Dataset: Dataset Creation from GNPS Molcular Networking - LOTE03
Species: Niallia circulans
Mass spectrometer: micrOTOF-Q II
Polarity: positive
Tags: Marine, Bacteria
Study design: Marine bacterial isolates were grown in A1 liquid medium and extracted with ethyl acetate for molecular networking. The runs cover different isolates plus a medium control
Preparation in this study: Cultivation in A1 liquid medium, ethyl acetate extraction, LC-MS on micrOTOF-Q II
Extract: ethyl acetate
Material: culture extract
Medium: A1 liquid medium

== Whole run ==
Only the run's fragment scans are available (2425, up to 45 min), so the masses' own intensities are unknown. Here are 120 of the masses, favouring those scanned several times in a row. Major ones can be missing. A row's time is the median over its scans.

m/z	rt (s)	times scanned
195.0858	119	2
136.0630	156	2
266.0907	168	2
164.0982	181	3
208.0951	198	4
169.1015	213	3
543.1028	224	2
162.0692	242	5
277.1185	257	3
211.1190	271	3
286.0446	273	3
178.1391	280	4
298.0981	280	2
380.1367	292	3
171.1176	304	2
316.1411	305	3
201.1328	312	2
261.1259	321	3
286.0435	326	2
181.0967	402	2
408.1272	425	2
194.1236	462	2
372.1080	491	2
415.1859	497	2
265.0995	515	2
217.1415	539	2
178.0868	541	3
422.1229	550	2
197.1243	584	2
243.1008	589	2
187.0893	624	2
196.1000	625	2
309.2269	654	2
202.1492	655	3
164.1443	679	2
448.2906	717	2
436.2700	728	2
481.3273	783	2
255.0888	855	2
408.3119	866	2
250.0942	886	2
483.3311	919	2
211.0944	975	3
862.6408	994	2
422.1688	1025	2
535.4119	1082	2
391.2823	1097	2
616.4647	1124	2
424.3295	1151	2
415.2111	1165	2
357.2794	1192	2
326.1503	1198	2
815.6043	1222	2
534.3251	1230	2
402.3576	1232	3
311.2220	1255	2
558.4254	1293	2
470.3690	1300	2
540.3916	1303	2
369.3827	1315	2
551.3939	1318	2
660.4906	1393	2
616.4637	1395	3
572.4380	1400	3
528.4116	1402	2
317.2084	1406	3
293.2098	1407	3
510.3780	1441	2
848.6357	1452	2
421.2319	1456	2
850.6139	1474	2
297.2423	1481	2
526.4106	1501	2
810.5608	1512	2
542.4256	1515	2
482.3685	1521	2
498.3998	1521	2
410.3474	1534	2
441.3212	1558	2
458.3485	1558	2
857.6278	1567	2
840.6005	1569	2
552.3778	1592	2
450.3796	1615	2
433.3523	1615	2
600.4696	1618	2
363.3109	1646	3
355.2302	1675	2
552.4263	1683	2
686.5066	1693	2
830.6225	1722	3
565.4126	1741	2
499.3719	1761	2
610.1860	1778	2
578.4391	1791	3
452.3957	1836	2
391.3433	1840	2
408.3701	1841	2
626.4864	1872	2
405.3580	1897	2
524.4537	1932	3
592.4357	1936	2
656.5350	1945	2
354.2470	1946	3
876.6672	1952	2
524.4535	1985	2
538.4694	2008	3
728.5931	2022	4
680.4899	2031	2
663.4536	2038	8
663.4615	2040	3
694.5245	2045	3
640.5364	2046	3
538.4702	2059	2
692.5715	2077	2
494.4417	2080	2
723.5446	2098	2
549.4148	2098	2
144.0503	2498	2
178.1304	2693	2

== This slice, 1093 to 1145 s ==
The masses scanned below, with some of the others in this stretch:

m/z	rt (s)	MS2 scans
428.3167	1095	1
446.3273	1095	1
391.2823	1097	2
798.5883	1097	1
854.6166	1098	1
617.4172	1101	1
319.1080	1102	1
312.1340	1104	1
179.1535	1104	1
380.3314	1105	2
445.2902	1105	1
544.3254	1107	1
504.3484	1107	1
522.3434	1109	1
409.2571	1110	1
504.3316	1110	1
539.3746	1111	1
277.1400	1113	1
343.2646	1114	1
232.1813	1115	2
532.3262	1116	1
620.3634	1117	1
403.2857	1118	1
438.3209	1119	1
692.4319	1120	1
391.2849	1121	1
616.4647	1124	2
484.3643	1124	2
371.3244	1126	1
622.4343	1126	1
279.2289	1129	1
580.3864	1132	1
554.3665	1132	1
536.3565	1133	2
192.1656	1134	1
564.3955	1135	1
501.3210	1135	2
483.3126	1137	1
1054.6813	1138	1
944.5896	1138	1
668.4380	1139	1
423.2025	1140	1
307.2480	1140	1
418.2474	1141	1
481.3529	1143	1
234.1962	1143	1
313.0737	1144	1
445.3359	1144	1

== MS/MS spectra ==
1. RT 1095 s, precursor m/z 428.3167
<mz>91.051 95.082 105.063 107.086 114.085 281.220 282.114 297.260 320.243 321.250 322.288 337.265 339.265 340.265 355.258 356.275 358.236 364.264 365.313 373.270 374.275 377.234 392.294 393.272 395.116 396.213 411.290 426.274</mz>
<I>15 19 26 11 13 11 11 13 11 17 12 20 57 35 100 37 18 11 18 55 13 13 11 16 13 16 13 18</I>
Neutral losses: NH3 to 411.290, 2 H2O to 392.294. Low-mass fragments fit 107.086 C8H11+.

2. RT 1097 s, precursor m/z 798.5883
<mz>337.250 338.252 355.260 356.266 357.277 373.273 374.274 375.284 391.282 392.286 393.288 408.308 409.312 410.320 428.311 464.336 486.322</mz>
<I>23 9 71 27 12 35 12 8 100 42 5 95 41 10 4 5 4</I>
Composition C48H80NO8+; not identified further. Another ion of the same compound would help confirm this. Estimated probability 0.91.
Annotated peaks:
- 486.322 C29H44NO5+
- 464.336 C27H46NO5+
- 391.282 C24H39O4+
- 373.273 C24H37O3+
- 357.277 C24H37O2+

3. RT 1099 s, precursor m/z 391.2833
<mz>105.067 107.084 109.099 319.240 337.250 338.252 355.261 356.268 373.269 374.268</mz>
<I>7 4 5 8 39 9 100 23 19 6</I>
Composition C24H39O4+; not identified further. Another ion of the same compound would help confirm this. Estimated probability 0.91.
Annotated peaks:
- 355.261 C24H35O2+ (2 H2O lost)

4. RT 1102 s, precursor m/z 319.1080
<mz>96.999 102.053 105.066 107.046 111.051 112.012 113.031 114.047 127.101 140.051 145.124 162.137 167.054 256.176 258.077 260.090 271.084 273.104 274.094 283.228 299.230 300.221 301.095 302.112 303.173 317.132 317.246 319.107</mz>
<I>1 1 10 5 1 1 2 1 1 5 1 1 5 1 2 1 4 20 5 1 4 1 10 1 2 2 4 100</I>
C19H15N2O3+; most likely C19H14N2O3 as [M+H]+. No structure assigned.

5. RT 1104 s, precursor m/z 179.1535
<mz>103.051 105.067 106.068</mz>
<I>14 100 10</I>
C11H19N2+; most likely C11H18N2 as [M+H]+. No structure assigned. Much of the strong signal is not assigned to this ion.

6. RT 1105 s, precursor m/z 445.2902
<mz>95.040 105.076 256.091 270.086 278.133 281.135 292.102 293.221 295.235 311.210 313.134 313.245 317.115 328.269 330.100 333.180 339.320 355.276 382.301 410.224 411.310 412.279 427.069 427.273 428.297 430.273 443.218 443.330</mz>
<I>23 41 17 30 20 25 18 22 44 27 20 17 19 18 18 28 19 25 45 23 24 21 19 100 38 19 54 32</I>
Ion formula probably C22H41N2O7+.

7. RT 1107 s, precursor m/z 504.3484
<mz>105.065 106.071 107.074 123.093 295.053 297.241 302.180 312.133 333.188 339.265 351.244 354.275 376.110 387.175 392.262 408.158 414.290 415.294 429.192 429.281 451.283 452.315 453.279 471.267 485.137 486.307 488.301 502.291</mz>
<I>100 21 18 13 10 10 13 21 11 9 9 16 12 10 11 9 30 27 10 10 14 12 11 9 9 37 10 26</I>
Low-mass fragments fit 123.093 C7H11N2+, 105.065 C3H9N2O2+.

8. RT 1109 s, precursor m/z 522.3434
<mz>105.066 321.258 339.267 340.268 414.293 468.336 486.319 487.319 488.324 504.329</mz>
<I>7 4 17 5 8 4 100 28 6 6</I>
C29H48NO7+; most likely C29H47NO7 as [M+H]+. No structure assigned. Estimated probability 0.90. Likely class: Steroids and steroid derivatives.
Annotated peaks:
- 504.329 C29H46NO6+ (H2O lost)
- 486.319 C29H44NO5+ (2 H2O lost)
- 468.336 C26H46NO6+ (C3H2O lost)
- 339.267 C24H35O+

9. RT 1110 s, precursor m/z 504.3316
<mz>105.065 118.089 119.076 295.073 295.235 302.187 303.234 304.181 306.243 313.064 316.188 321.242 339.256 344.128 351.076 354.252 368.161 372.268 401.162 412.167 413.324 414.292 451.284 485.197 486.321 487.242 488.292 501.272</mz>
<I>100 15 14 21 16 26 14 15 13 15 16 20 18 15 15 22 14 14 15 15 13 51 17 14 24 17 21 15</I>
Composition C29H46NO6+; not identified further. Another ion of the same compound would help confirm this. Much of the strong signal is not assigned to this ion.

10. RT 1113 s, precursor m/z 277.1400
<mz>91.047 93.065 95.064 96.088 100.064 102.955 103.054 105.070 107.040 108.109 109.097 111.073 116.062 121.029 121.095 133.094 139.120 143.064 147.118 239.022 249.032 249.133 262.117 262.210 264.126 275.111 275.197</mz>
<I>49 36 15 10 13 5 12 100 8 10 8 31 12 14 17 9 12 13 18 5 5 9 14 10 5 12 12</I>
Low-mass fragments fit 147.118 C11H15+, 105.070 C8H9+.

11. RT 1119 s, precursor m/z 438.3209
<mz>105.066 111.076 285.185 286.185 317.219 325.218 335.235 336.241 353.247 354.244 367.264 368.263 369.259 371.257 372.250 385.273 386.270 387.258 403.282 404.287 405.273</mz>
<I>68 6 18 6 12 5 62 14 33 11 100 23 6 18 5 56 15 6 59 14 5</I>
C25H44NO5+; most likely C25H40O5 as [M+NH4]+. No structure assigned. Estimated probability 0.97. Likely class: Steroids and steroid derivatives.
Annotated peaks:
- 403.282 C25H39O4+ (H2O + NH3 lost)
- 386.270 C24H36NO3+
- 385.273 C25H37O3+ (2 H2O + NH3 lost)
- 371.257 C24H35O3+
- 367.264 C25H35O2+
- 354.244 C23H32NO2+
- 353.247 C24H33O2+
- 335.235 C24H31O+
- 325.218 C22H29O2+
Chance of each structure for C25H40O5 [M+NH4]+:
- COC(=O)CCC(C)C1CCC2C3C(=O)CC4CC(O)CCC4(C)C3CC(O)C12C (43%)
- none of these (57%)

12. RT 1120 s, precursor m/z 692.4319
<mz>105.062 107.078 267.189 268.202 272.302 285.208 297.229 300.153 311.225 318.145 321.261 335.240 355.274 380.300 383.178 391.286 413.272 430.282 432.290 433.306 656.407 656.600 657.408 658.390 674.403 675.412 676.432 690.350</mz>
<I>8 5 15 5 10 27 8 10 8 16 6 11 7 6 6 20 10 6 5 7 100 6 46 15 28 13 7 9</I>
Neutral losses: 2 H2O to 656.407.

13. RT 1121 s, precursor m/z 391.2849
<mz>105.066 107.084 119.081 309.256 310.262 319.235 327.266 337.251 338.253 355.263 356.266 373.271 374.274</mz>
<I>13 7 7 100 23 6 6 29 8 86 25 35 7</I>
Composition C24H39O4+; not identified further. Another ion of the same compound would help confirm this. Estimated probability 0.97.
Annotated peaks:
- 373.271 C24H37O3+ (H2O lost)
- 355.263 C24H35O2+ (2 H2O lost)
- 337.251 C24H33O+ (3 H2O lost)
- 309.256 C23H33+

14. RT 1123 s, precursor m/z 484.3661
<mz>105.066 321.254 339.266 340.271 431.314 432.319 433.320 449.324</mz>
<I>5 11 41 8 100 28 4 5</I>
C27H50NO6+; most likely C27H46O6 as [M+NH4]+. No structure assigned. Estimated probability 0.97.
Annotated peaks:
- 449.324 C27H45O5+ (H2O + NH3 lost)
- 431.314 C27H43O4+ (2 H2O + NH3 lost)
- 339.266 C24H35O+

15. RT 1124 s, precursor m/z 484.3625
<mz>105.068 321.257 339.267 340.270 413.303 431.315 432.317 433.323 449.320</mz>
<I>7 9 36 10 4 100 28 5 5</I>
C27H50NO6+; most likely C27H46O6 as [M+NH4]+. No structure assigned. Estimated probability 0.97. Likely class: Steroids and steroid derivatives.
Annotated peaks:
- 431.315 C27H43O4+ (2 H2O + NH3 lost)
- 413.303 C27H41O3+
- 339.267 C24H35O+
- 321.257 C24H33+

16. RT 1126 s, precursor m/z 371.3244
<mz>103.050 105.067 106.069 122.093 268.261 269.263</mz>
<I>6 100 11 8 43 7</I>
Ion formula probably C21H43N2O3+. This scan alone may not settle the call. Estimated probability 0.79.
Annotated peaks:
- 105.067 C3H9N2O2+
- 103.050 C3H7N2O2+

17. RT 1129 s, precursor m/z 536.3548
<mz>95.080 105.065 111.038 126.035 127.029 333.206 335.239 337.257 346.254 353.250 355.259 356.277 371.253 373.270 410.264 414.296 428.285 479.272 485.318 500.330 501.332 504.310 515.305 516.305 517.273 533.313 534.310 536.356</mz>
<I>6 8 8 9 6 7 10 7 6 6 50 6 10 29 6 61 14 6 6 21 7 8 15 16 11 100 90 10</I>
Ion formula probably C30H50NO7+. This scan alone may not settle the call. Much of the strong signal is not assigned to this ion.

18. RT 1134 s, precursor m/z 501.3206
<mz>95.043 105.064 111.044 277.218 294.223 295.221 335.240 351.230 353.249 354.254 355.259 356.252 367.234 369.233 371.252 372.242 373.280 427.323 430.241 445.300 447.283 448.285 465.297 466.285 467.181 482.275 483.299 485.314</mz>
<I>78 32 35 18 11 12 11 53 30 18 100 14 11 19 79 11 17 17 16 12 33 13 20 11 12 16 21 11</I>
Neutral losses: H2O + NH3 to 466.285, C2H2O3 to 427.323.

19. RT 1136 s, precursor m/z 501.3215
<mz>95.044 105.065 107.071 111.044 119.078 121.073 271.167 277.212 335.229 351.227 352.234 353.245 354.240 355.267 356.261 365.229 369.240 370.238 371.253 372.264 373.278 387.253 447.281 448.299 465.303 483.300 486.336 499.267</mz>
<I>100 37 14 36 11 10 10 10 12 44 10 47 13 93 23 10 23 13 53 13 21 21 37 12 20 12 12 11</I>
Ion formula probably C30H45O6+. Much of the strong signal is not assigned to this ion.

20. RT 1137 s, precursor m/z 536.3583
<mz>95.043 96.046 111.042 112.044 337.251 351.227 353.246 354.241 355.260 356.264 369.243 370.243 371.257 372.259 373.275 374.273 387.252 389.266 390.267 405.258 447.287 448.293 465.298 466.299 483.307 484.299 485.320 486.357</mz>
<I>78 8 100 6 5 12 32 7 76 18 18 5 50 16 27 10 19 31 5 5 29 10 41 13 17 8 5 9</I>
C30H50NO7+; most likely C30H46O7 as [M+NH4]+. No structure assigned.

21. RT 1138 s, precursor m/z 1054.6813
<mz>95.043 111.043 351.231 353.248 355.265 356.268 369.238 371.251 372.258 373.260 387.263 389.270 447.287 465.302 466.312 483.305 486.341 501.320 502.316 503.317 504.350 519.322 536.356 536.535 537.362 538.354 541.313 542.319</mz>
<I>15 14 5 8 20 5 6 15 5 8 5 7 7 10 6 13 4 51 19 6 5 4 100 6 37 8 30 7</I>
Comes out with scan 20, and the two masses fit one molecule, C30H46O7, as [M+NH4]+ there and [2M+NH4]+ here. The ion is then C60H96NO14+.

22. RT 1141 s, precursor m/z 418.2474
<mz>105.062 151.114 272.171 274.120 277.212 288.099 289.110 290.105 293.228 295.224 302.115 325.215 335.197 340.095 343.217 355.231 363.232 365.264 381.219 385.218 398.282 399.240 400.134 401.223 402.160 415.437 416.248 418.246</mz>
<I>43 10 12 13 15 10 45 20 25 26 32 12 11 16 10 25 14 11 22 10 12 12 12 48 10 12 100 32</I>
Neutral losses: C2H5NO2 to 343.217.

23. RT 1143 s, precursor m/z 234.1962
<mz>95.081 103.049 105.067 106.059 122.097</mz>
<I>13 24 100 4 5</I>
Low-mass fragments fit 122.097 C8H12N+.

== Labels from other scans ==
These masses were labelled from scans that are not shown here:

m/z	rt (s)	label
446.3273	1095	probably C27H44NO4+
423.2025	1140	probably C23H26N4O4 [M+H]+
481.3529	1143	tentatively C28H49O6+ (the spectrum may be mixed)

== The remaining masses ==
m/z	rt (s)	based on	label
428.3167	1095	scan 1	unknown
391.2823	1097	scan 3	probably C24H39O4+
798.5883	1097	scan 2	probably C48H80NO8+
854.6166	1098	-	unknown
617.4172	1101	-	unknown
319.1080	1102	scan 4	probably C19H14N2O3 [M+H]+
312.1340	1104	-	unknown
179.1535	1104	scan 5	probably C11H18N2 [M+H]+ (the spectrum may be mixed)
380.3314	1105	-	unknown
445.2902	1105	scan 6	tentatively C22H41N2O7+
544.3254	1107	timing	probably [M+Na]+ of the molecule that gives 522.3434 (C29H47NO7)
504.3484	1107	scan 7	unknown
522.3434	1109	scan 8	probably C29H47NO7 [M+H]+
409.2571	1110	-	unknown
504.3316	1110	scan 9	probably C29H46NO6+ (the spectrum may be mixed)
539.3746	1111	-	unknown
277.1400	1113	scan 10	unknown
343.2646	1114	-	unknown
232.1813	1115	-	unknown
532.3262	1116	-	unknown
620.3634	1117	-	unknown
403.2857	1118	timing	probably [M+H-H2O]+ of the molecule that gives 438.3209 (C25H40O5)
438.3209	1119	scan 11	probably C25H40O5 [M+NH4]+
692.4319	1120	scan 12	unknown
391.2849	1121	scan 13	probably C24H39O4+
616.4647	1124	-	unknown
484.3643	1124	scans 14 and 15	probably C27H46O6 [M+NH4]+
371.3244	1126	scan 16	tentatively C21H43N2O3+
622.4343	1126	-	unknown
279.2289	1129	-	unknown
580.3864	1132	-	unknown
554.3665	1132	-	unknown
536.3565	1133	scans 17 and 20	probably C30H46O7 [M+NH4]+
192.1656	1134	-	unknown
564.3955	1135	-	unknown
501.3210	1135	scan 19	tentatively C30H45O6+ (the spectrum may be mixed)
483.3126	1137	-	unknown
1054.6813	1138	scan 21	tentatively C60H96NO14+ (the spectrum may be mixed)
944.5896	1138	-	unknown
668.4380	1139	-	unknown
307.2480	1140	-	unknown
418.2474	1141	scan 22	unknown
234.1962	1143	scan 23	unknown
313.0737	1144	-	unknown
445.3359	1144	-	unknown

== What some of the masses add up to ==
- At 1109 s, 2 masses probably come from one molecule, C29H47NO7: 522.3434 [M+H]+ and 544.3254 [M+Na]+.
- At 1119 s, 2 masses probably come from one molecule, C25H40O5: 438.3209 [M+NH4]+ and 403.2857 [M+H-H2O]+.